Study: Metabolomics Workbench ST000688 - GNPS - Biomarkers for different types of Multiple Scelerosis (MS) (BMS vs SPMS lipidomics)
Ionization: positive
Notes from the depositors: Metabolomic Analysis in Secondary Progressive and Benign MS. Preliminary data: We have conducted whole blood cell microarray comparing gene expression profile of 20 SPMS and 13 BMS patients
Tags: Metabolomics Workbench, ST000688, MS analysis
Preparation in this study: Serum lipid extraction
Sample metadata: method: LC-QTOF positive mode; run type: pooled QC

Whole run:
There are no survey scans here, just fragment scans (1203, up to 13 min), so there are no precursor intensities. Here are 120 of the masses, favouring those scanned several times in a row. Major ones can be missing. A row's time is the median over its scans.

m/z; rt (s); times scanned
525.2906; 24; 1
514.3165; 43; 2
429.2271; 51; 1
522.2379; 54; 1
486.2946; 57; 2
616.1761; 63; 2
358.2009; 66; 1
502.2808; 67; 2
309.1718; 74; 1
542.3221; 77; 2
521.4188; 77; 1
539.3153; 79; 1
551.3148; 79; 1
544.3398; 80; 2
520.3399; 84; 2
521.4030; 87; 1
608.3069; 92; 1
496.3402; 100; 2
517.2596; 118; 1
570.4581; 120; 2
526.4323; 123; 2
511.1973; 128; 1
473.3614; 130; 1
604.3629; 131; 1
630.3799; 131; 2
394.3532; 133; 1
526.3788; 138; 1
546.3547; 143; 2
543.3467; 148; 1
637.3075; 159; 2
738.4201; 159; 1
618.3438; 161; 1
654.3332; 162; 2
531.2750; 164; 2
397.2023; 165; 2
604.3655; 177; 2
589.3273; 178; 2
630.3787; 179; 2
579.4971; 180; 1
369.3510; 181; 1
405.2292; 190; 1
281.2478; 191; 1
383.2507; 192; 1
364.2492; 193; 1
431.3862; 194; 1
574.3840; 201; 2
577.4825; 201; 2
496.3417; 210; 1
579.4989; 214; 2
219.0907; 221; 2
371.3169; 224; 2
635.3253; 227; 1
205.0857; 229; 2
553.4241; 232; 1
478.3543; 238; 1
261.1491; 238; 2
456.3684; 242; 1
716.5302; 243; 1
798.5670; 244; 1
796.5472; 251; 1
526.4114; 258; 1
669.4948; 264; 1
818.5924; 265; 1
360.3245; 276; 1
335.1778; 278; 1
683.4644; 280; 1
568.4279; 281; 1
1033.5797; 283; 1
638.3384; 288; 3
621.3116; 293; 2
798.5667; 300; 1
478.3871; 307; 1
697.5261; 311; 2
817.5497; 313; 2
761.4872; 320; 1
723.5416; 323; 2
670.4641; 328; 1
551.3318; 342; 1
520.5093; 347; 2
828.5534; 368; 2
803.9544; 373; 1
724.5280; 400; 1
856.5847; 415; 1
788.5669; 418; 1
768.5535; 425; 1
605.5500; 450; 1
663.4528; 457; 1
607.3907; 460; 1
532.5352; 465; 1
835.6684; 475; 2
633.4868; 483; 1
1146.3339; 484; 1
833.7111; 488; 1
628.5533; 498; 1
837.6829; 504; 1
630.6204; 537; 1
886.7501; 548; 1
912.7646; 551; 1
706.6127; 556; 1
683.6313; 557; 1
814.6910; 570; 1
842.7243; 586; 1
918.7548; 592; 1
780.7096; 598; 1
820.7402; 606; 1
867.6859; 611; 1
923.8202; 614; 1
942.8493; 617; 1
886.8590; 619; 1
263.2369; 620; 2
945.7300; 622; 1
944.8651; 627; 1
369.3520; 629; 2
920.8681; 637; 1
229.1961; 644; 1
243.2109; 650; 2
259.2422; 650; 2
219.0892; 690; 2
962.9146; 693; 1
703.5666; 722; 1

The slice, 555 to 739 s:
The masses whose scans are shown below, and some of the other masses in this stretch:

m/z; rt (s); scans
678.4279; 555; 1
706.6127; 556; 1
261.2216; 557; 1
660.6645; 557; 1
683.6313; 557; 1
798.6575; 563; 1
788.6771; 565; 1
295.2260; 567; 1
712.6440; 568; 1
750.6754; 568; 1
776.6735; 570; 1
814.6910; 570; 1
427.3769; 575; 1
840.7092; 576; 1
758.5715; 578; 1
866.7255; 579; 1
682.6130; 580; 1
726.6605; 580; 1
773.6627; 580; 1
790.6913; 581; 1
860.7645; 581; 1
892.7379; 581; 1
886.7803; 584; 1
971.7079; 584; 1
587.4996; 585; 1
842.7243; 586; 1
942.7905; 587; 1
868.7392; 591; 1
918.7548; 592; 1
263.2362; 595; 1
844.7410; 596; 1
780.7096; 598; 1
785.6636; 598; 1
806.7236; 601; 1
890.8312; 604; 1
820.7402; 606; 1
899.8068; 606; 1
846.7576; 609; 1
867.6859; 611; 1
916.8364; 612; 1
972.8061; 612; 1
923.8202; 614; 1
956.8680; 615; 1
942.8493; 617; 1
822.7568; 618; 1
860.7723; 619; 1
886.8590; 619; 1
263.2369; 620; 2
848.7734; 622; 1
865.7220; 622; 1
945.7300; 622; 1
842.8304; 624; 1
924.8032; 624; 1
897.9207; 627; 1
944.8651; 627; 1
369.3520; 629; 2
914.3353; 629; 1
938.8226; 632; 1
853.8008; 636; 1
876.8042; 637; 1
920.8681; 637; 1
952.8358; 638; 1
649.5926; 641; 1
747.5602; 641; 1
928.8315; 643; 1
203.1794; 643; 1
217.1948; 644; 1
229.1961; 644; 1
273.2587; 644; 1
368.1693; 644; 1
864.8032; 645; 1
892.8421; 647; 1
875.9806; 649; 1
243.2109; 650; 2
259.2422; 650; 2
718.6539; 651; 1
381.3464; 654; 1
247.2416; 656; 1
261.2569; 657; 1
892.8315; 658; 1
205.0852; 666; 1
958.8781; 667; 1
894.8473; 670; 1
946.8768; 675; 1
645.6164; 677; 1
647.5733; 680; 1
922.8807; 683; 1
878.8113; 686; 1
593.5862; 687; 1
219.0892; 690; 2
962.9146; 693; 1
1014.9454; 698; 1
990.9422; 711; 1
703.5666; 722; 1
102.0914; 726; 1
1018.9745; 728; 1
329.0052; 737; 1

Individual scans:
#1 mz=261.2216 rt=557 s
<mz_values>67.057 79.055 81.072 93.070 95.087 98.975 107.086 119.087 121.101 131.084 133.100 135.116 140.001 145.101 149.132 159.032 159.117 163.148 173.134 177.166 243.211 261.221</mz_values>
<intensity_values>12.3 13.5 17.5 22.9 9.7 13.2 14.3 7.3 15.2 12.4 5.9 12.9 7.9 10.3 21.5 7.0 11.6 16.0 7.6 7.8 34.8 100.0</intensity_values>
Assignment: Composition C18H29O+; not identified further. Likely class: Fatty Acyls.
Peaks:
- 79.055 C6H7+
- 93.070 C7H9+
- 95.087 C7H11+
- 107.086 C8H11+
- 121.101 C9H13+
- 131.084 C10H11+
- 133.100 C10H13+
- 135.116 C10H15+
- 145.101 C11H13+
- 149.132 C11H17+
- 159.117 C12H15+
- 163.148 C12H19+
- 173.134 C13H17+
- 243.211 C18H27+
- 261.221 C18H29O+ (precursor)

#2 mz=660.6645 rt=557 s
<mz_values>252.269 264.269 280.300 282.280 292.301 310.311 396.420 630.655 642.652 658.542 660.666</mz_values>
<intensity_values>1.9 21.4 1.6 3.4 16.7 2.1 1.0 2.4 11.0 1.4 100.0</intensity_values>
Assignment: Composition C44H86NO2+; not identified further. Likely class: Sphingolipids.
Peaks:
- 252.269 C17H34N+
- 264.269 C18H34N+
- 280.300 C19H38N+
- 282.280 C18H36NO+
- 292.301 C20H38N+
- 310.311 C20H40NO+
- 396.420 C26H54NO+
- 630.655 C43H84NO+
- 642.652 C44H84NO+
- 660.666 C44H86NO2+ (precursor)

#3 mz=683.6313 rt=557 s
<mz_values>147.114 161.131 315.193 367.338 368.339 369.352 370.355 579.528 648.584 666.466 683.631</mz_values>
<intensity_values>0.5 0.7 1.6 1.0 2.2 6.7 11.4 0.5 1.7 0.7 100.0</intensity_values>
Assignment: Tentative composition C44H84NaO3+. This ion alone may not settle the call.
Peaks:
- 367.338 C27H43+
- 683.631 C44H84NaO3+ (precursor)

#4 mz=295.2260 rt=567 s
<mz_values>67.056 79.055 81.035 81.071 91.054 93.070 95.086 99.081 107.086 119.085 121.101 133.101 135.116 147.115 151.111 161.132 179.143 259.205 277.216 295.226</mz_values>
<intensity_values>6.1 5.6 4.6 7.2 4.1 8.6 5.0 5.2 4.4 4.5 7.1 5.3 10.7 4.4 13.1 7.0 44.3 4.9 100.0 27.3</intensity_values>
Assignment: Composition C18H31O3+; not identified further.
Peaks:
- 79.055 C6H7+
- 81.071 C6H9+
- 91.054 C7H7+
- 93.070 C7H9+
- 95.086 C7H11+
- 99.081 C6H11O+
- 107.086 C8H11+
- 119.085 C9H11+
- 121.101 C9H13+
- 133.101 C10H13+
- 135.116 C10H15+
- 151.111 C10H15O+
- 161.132 C12H17+
- 179.143 C12H19O+
- 259.205 C18H27O+
- 277.216 C18H29O2+
- 295.226 C18H31O3+ (precursor)

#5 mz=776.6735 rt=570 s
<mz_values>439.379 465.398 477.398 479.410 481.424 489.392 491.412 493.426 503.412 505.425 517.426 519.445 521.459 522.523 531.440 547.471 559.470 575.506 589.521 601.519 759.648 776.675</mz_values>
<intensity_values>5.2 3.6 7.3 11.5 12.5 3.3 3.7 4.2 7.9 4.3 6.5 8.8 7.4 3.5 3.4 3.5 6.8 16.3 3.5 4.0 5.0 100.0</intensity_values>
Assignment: Composition C48H90NO6+; not identified further. Likely class: Glycerolipids.
Peaks:
- 439.379 C27H51O4+
- 479.410 C30H55O4+
- 481.424 C30H57O4+
- 489.392 C31H53O4+
- 491.412 C31H55O4+
- 493.426 C31H57O4+
- 503.412 C32H55O4+
- 505.425 C32H57O4+
- 517.426 C33H57O4+
- 519.445 C33H59O4+
- 521.459 C33H61O4+
- 522.523 C34H68NO2+
- 531.440 C34H59O4+
- 547.471 C35H63O4+
- 559.470 C36H63O4+
- 575.506 C37H67O4+
- 589.521 C38H69O4+
- 601.519 C39H69O4+
- 759.648 C48H87O6+
- 776.675 C48H90NO6+ (precursor)

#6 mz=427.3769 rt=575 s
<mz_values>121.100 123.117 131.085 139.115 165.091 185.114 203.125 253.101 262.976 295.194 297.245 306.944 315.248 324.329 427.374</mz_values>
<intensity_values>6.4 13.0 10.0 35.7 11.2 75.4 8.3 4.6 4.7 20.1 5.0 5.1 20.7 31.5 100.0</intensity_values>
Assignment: By mass alone: 131.085 C10H11+, 123.117 C9H15+. No confident formula. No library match.

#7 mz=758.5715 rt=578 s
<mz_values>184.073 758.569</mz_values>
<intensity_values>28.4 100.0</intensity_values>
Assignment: Likely the lipid PC 34:2 (C42H80NO8P, [M+H]+). This scan alone may not settle the call.
Peaks:
- 184.073 C5H15NO4P+
- 758.569 C42H81NO8P+ (precursor)

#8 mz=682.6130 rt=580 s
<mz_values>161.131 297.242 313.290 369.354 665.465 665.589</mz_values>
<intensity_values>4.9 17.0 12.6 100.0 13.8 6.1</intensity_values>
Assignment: [M+NH4]+ of CE 18:2;O, C45H76O3.
Peaks:
- 297.242 C18H33O3+
- 313.290 C23H37+
- 369.354 C27H45+
- 665.589 C45H77O3+

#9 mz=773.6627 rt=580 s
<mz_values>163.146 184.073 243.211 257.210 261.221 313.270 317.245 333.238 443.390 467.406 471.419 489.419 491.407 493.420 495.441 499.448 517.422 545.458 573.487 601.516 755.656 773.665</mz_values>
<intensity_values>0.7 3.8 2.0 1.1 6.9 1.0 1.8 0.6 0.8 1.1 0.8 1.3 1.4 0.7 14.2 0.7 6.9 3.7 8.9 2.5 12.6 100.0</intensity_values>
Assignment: Likely formula C49H88O6 ([M+H]+, ion C49H89O6+). Likely class: Glycerolipids.
Peaks:
- 243.211 C18H27+
- 257.210 C15H29O3+
- 261.221 C18H29O+
- 317.245 C21H33O2+
- 443.390 C30H51O2+
- 467.406 C29H55O4+
- 471.419 C32H55O2+
- 491.407 C31H55O4+
- 495.441 C31H59O4+
- 499.448 C34H59O2+
- 517.422 C33H57O4+
- 545.458 C35H61O4+
- 573.487 C37H65O4+
- 601.516 C39H69O4+
- 755.656 C49H87O5+
- 773.665 C49H89O6+ (precursor)

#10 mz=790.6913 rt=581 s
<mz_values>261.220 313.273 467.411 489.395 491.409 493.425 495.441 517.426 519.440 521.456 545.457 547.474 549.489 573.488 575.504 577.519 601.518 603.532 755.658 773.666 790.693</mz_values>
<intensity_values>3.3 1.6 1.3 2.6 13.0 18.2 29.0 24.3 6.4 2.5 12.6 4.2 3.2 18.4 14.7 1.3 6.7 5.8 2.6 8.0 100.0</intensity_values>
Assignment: Appears at about the same time as scan 9, and together they fit one molecule, C49H88O6, as [M+H]+ there and [M+NH4]+ here. triacylglycerol; TG 46:3; C49H88O6; [M+NH4]+.
Peaks:
- 261.220 C18H29O+
- 313.273 C19H37O3+
- 467.411 C29H55O4+
- 489.395 C31H53O4+
- 491.409 C31H55O4+
- 493.425 C31H57O4+
- 495.441 C31H59O4+
- 517.426 C33H57O4+
- 519.440 C33H59O4+
- 521.456 C33H61O4+
- 545.457 C35H61O4+
- 547.474 C35H63O4+
- 549.489 C35H65O4+
- 573.488 C37H65O4+
- 575.504 C37H67O4+
- 577.519 C37H69O4+
- 601.518 C39H69O4+
- 603.532 C39H71O4+
- 755.658 C49H87O5+
- 773.666 C49H89O6+
- 790.693 C49H92NO6+ (precursor)

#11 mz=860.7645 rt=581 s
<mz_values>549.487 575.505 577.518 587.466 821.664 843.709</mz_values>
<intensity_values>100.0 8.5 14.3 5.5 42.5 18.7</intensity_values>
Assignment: Likely formula C54H98O6 ([M+NH4]+, ion C54H102NO6+). This scan alone may not settle the call.
Peaks:
- 549.487 C35H65O4+
- 575.505 C37H67O4+
- 577.518 C37H69O4+

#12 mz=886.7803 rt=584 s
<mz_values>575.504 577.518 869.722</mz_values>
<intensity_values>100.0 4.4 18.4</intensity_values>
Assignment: Likely formula C56H100O6 ([M+NH4]+, ion C56H104NO6+). Likely class: Glycerolipids.
Peaks:
- 575.504 C37H67O4+
- 577.518 C37H69O4+

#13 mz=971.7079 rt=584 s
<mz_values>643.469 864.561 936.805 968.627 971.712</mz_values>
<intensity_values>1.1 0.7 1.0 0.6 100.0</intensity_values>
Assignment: Tentative composition C63H96NaO6+. This ion alone may not settle the call.

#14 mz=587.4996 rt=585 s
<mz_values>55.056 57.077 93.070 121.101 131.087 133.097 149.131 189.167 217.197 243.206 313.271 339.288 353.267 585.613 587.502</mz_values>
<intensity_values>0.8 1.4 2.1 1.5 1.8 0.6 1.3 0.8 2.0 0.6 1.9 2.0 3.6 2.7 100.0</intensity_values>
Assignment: By mass alone: 131.087 C10H11+, 121.101 C9H13+, 93.070 C7H9+. No confident formula. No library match.

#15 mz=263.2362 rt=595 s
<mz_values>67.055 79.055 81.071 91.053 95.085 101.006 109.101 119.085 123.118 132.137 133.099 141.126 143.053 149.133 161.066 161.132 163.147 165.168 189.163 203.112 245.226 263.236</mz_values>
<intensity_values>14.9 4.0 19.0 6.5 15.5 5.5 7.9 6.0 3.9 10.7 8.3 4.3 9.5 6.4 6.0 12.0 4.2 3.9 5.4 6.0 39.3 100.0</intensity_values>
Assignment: Composition C18H31O+; not identified further. Likely class: Fatty Acyls.
Peaks:
- 67.055 C5H7+
- 79.055 C6H7+
- 81.071 C6H9+
- 95.085 C7H11+
- 109.101 C8H13+
- 119.085 C9H11+
- 149.133 C11H17+
- 161.132 C12H17+
- 163.147 C12H19+
- 189.163 C14H21+
- 245.226 C18H29+
- 263.236 C18H31O+ (precursor)

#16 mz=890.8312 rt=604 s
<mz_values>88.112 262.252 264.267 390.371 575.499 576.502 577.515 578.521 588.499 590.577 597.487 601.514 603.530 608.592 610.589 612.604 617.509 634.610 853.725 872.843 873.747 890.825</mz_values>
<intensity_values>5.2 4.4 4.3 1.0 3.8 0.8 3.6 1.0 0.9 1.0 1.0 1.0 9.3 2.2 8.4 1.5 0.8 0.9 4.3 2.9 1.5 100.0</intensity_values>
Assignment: By mass alone: 88.112 C5H14N+. No confident formula. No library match.

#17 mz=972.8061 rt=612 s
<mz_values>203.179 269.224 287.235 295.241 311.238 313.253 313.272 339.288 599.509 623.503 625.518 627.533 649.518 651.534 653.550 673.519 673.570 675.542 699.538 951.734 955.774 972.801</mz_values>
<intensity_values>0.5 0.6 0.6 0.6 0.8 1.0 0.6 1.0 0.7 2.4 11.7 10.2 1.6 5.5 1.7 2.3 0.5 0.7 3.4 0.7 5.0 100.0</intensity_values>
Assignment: triacylglycerol; TG 60:10; C63H102O6; [M+NH4]+. Only the total of carbons and double bonds is known.
Peaks:
- 203.179 C15H23+
- 287.235 C20H31O+
- 295.241 C22H31+
- 311.238 C22H31O+
- 313.253 C22H33O+
- 313.272 C19H37O3+
- 339.288 C21H39O3+
- 623.503 C41H67O4+
- 625.518 C41H69O4+
- 627.533 C41H71O4+
- 649.518 C43H69O4+
- 651.534 C43H71O4+
- 653.550 C43H73O4+
- 673.519 C45H69O4+
- 699.538 C47H71O4+
- 955.774 C63H103O6+
- 972.801 C63H106NO6+ (precursor)

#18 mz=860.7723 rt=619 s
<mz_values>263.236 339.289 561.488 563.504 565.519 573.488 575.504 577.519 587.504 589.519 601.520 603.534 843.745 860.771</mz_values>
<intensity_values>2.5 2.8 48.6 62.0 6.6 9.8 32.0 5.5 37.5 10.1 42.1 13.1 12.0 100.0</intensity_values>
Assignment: [M+NH4]+ of TG 51:3, C54H98O6 (rule-based lipid annotation).
Peaks:
- 263.236 C18H31O+
- 339.289 C21H39O3+
- 561.488 C36H65O4+
- 563.504 C36H67O4+
- 565.519 C36H69O4+
- 573.488 C37H65O4+
- 575.504 C37H67O4+
- 577.519 C37H69O4+
- 587.504 C38H67O4+
- 589.519 C38H69O4+
- 601.520 C39H69O4+
- 603.534 C39H71O4+
- 843.745 C54H99O6+
- 860.771 C54H102NO6+ (precursor)

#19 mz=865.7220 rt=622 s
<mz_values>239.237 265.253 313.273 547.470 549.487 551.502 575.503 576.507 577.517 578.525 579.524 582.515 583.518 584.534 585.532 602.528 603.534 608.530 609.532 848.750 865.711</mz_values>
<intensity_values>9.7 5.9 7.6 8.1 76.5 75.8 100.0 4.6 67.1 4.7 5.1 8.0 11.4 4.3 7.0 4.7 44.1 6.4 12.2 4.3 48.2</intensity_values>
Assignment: Comes out with scan 18, and the two masses fit one molecule, C54H98O6, as [M+NH4]+ there and [M+Na]+ here. The ion is then C54H98NaO6+.
Peaks:
- 239.237 C16H31O+
- 265.253 C18H33O+
- 313.273 C19H37O3+

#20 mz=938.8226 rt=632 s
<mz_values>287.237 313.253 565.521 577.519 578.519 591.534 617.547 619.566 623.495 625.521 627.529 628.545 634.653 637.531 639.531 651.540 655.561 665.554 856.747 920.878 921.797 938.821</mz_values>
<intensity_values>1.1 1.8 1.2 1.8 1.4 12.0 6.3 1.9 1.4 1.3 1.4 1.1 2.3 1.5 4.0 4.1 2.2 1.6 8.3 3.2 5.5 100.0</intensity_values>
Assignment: Composition C60H108NO6+; not identified further. Likely class: Glycerolipids.
Peaks:
- 287.237 C20H31O+
- 313.253 C22H33O+
- 565.521 C36H69O4+
- 577.519 C37H69O4+
- 591.534 C38H71O4+
- 617.547 C40H73O4+
- 619.566 C40H75O4+
- 623.495 C40H65NO4+•
- 625.521 C41H69O4+
- 634.653 C42H84NO2+
- 637.531 C38H71NO6+•
- 639.531 C42H71O4+
- 651.540 C39H73NO6+•
- 655.561 C43H75O4+
- 665.554 C44H73O4+
- 856.747 C58H98NO3+
- 921.797 C60H105O6+
- 938.821 C60H108NO6+ (precursor)

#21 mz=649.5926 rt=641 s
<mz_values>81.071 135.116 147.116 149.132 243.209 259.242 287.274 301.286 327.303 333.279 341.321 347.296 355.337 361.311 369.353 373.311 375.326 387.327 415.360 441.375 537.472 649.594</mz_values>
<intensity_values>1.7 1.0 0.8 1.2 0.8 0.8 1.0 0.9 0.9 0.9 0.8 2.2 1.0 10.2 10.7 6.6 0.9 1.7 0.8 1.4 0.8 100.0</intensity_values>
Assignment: A weak lead: CE 18:2, C45H76O2, [M+H]+.
Peaks:
- 81.071 C6H9+
- 135.116 C10H15+
- 147.116 C11H15+
- 149.132 C11H17+
- 243.209 C18H27+
- 259.242 C19H31+
- 287.274 C21H35+
- 327.303 C24H39+
- 333.279 C22H37O2+
- 341.321 C25H41+
- 347.296 C23H39O2+
- 355.337 C26H43+
- 361.311 C24H41O2+
- 369.353 C27H45+
- 373.311 C25H41O2+
- 375.326 C25H43O2+
- 387.327 C26H43O2+
- 415.360 C28H47O2+
- 441.375 C30H49O2+
- 649.594 C45H77O2+ (precursor)

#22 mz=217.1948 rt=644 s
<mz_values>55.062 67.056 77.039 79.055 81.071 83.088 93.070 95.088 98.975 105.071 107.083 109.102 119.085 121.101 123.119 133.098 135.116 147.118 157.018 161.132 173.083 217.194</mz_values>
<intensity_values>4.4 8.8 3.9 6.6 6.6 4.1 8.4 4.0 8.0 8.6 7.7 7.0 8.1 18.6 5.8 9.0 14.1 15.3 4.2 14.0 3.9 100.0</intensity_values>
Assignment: Composition C16H25+; not identified further.
Peaks:
- 77.039 C6H5+
- 79.055 C6H7+
- 81.071 C6H9+
- 93.070 C7H9+
- 105.071 C8H9+
- 109.102 C8H13+
- 119.085 C9H11+
- 121.101 C9H13+
- 135.116 C10H15+
- 147.118 C11H15+
- 161.132 C12H17+
- 217.194 C16H25+ (precursor)

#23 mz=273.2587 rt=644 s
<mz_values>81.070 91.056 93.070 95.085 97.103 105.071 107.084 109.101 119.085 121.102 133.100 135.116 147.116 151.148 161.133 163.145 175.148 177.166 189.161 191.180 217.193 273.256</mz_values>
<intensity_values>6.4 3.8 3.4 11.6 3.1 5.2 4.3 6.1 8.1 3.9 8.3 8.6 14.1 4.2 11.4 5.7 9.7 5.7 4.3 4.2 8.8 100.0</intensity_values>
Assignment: Composition C20H33+; not identified further.
Peaks:
- 81.070 C6H9+
- 93.070 C7H9+
- 95.085 C7H11+
- 109.101 C8H13+
- 119.085 C9H11+
- 121.102 C9H13+
- 133.100 C10H13+
- 135.116 C10H15+
- 147.116 C11H15+
- 151.148 C11H19+
- 161.133 C12H17+
- 175.148 C13H19+
- 191.180 C14H23+
- 273.256 C20H33+ (precursor)

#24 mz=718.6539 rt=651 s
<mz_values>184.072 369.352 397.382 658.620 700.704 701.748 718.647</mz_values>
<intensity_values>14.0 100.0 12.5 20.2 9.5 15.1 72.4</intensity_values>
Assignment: cholesteryl ester; CE 22:4; C49H80O2; [M+NH4]+.
Peaks:
- 369.352 C27H45+
- 397.382 C29H49+
- 718.647 C49H84NO2+ (precursor)

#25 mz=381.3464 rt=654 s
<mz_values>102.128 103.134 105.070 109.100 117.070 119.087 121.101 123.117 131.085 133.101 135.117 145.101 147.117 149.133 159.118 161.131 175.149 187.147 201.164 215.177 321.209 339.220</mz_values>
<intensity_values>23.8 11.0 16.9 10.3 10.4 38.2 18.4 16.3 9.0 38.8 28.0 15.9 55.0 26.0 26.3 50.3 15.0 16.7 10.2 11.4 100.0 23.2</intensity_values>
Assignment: By mass alone: 159.118 C12H15+, 149.133 C11H17+, 147.117 C11H15+, 145.101 C11H13+, 135.117 C10H15+, 133.101 C10H13+, 131.085 C10H11+, 123.117 C9H15+, 121.101 C9H13+, 119.087 C9H11+, 117.070 C9H9+, 105.070 C8H9+, 102.128 C6H16N+. No confident formula. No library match.

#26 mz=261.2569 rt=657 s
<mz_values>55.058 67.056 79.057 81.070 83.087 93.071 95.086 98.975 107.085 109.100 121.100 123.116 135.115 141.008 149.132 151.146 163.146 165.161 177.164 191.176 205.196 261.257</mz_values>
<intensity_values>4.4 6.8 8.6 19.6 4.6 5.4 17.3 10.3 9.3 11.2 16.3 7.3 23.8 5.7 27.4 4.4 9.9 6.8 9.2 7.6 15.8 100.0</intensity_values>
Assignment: Composition C19H33+; not identified further. Likely class: Unsaturated hydrocarbons.
Peaks:
- 81.070 C6H9+
- 93.071 C7H9+
- 95.086 C7H11+
- 107.085 C8H11+
- 121.100 C9H13+
- 123.116 C9H15+
- 149.132 C11H17+
- 177.164 C13H21+
- 205.196 C15H25+
- 261.257 C19H33+ (precursor)

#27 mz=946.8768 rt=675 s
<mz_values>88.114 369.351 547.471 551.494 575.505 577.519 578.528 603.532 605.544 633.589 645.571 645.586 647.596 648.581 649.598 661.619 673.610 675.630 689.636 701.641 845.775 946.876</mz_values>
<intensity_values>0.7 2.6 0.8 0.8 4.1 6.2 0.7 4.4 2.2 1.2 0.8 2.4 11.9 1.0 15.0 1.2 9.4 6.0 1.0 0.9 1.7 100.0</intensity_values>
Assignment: Composition C60H116NO6+; not identified further. Likely class: Glycerolipids. This scan alone may not settle the call.
Peaks:
- 369.351 C27H45+
- 547.471 C35H63O4+
- 575.505 C37H67O4+
- 577.519 C37H69O4+
- 603.532 C39H71O4+
- 645.586 C42H77O4+
- 647.596 C42H79O4+
- 673.610 C44H81O4+
- 675.630 C44H83O4+
- 701.641 C46H85O4+
- 946.876 C60H116NO6+ (precursor)

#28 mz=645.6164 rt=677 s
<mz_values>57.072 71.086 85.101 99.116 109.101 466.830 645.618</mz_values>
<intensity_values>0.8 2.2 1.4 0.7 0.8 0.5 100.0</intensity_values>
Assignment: By mass alone: 99.116 C7H15+, 85.101 C6H13+, 71.086 C5H11+. No confident formula. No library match.

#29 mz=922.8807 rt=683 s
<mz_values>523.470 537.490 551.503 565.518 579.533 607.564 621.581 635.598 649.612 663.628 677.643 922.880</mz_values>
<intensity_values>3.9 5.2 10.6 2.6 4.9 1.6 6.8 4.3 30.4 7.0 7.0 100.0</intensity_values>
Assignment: Lipid: TG 55:0 (C58H112O6, [M+NH4]+).
Peaks:
- 523.470 C33H63O4+
- 537.490 C34H65O4+
- 551.503 C35H67O4+
- 565.518 C36H69O4+
- 579.533 C37H71O4+
- 607.564 C39H75O4+
- 621.581 C40H77O4+
- 635.598 C41H79O4+
- 649.612 C42H81O4+
- 663.628 C43H83O4+
- 677.643 C44H85O4+
- 922.880 C58H116NO6+ (precursor)

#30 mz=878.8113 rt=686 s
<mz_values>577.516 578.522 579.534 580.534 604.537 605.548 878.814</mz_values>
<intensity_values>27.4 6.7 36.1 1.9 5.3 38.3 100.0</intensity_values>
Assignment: Likely formula C55H104O6 ([M+NH4]+, ion C55H108NO6+). Likely class: Glycerolipids.
Peaks:
- 577.516 C37H69O4+
- 579.534 C37H71O4+
- 580.534 C36H70NO4+
- 605.548 C39H73O4+
- 878.814 C55H108NO6+ (precursor)

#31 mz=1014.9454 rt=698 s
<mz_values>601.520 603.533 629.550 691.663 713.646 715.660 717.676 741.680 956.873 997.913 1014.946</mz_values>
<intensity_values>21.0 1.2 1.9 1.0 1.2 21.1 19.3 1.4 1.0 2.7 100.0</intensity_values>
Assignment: Lipid: TG 62:3 (C65H120O6, [M+NH4]+).
Peaks:
- 601.520 C39H69O4+
- 603.533 C39H71O4+
- 629.550 C41H73O4+
- 691.663 C45H87O4+
- 713.646 C47H85O4+
- 715.660 C47H87O4+
- 717.676 C47H89O4+
- 741.680 C49H89O4+
- 997.913 C65H121O6+
- 1014.946 C65H124NO6+ (precursor)

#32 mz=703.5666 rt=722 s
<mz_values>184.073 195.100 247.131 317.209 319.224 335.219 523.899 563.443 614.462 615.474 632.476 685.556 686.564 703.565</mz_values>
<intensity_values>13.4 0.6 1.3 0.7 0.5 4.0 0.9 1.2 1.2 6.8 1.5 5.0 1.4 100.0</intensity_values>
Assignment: Mass differences fit H2O to 685.556. Ranked ion formulas (unconfirmed): C45H76NaO4+, score 0.10. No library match.

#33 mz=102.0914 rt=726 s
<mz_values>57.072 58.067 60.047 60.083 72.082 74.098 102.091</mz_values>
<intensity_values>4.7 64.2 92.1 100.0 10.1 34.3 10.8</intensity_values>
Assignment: Tentative composition C5H12NO+. Much of the strong signal is not assigned to this ion.

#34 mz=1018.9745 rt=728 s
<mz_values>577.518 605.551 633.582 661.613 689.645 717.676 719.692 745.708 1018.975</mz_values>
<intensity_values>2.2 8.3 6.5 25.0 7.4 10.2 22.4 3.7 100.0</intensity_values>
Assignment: Lipid: TG 62:1 (C65H124O6, [M+NH4]+).
Peaks:
- 577.518 C37H69O4+
- 605.551 C39H73O4+
- 633.582 C41H77O4+
- 661.613 C43H81O4+
- 689.645 C45H85O4+
- 717.676 C47H89O4+
- 719.692 C47H91O4+
- 745.708 C49H93O4+
- 1018.975 C65H128NO6+ (precursor)

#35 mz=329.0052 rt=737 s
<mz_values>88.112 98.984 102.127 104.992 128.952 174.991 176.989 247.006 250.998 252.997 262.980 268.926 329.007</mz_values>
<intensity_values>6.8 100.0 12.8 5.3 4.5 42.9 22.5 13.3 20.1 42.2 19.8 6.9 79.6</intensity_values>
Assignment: By mass alone: 102.127 C6H16N+, 88.112 C5H14N+. No confident formula. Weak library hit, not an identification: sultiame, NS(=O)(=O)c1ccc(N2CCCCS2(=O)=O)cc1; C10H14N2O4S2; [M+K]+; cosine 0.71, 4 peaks.

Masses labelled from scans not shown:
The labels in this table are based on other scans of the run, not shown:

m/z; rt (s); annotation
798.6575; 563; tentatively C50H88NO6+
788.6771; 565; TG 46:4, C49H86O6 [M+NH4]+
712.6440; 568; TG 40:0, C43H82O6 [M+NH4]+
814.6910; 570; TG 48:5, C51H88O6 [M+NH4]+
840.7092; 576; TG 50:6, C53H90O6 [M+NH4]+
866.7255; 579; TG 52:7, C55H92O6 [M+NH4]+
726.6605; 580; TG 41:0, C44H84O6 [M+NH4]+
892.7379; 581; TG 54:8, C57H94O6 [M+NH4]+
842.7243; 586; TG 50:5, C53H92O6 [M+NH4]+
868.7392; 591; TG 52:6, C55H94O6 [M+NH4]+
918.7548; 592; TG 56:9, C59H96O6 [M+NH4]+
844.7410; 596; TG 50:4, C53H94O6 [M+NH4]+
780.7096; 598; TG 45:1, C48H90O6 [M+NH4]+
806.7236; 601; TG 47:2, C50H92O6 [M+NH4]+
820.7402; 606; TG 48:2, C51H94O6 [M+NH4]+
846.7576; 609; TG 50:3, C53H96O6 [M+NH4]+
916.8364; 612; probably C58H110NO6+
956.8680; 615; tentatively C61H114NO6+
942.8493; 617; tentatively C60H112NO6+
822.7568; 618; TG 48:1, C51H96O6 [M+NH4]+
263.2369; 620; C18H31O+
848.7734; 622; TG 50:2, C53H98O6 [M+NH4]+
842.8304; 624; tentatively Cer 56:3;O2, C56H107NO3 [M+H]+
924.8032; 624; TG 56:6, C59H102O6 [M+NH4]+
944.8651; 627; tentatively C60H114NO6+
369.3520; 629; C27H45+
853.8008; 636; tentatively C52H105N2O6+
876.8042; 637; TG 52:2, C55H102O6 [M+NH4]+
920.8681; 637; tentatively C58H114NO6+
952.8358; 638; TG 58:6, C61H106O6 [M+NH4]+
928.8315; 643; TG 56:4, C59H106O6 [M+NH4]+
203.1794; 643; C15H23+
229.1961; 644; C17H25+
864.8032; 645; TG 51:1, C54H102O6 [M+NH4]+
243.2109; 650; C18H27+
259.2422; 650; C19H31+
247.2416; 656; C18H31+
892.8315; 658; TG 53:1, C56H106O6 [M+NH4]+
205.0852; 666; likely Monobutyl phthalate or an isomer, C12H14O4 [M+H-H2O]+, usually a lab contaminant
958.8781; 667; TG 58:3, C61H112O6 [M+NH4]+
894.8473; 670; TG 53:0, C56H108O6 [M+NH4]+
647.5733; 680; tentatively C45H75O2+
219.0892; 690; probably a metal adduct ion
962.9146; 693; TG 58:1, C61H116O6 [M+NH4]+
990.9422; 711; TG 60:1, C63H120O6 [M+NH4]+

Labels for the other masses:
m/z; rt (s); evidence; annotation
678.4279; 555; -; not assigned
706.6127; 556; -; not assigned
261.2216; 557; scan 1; C18H29O+
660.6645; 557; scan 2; C44H86NO2+
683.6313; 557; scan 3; tentatively C44H84NaO3+
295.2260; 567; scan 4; C18H31O3+
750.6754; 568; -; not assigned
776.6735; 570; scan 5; C48H90NO6+
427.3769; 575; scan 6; not assigned
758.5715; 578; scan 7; likely PC 34:2, C42H80NO8P [M+H]+
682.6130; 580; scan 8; CE 18:2;O, C45H76O3 [M+NH4]+
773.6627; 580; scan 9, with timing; probably [M+H]+ of the molecule that gives 790.6913 (TG 46:3)
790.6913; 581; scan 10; TG 46:3, C49H88O6 [M+NH4]+
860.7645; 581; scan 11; probably C54H98O6 [M+NH4]+
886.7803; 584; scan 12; probably C56H100O6 [M+NH4]+
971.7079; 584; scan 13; tentatively C63H96NaO6+
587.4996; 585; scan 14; not assigned
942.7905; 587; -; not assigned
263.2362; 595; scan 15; C18H31O+
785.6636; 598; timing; probably [M+Na]+ of the molecule that gives 780.7096 (TG 45:1)
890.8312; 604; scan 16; not assigned
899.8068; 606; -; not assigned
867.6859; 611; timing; probably [M+K]+ of the molecule that gives 846.7576 (TG 50:3)
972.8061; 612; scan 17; TG 60:10, C63H102O6 [M+NH4]+
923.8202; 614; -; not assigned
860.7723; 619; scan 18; TG 51:3, C54H98O6 [M+NH4]+
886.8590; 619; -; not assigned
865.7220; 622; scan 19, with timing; probably [M+Na]+ of the molecule that gives 860.7723 (TG 51:3)
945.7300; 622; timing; probably [M+K]+ of the molecule that gives 924.8032 (TG 56:6)
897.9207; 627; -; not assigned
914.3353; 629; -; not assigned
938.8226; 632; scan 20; C60H108NO6+
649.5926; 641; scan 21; tentatively CE 18:2, C45H76O2 [M+H]+
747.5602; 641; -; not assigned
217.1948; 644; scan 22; C16H25+
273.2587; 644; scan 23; C20H33+
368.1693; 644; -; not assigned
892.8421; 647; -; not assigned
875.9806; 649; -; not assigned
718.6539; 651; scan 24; CE 22:4, C49H80O2 [M+NH4]+
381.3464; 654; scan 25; not assigned
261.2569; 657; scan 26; C19H33+
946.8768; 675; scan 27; probably C60H116NO6+
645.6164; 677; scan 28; not assigned
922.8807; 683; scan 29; TG 55:0, C58H112O6 [M+NH4]+
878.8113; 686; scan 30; probably C55H104O6 [M+NH4]+
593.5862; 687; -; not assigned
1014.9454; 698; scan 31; TG 62:3, C65H120O6 [M+NH4]+
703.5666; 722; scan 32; not assigned
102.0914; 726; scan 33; tentatively C5H12NO+ (the spectrum may be mixed)
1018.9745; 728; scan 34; TG 62:1, C65H124O6 [M+NH4]+
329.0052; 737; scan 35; not assigned

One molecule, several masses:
- At 581 s, 2 masses probably come from one molecule, TG 46:3 (C49H88O6): 790.6913 [M+NH4]+ and 773.6627 [M+H]+.
- At 598 s, 2 masses probably come from one molecule, TG 45:1 (C48H90O6): 780.7096 [M+NH4]+ and 785.6636 [M+Na]+.
- At 609 s, 2 masses probably come from one molecule, TG 50:3 (C53H96O6): 846.7576 [M+NH4]+ and 867.6859 [M+K]+.
- At 619 s, 2 masses probably come from one molecule, TG 51:3 (C54H98O6): 860.7723 [M+NH4]+ and 865.7220 [M+Na]+.
- At 624 s, 2 masses probably come from one molecule, TG 56:6 (C59H102O6): 924.8032 [M+NH4]+ and 945.7300 [M+K]+.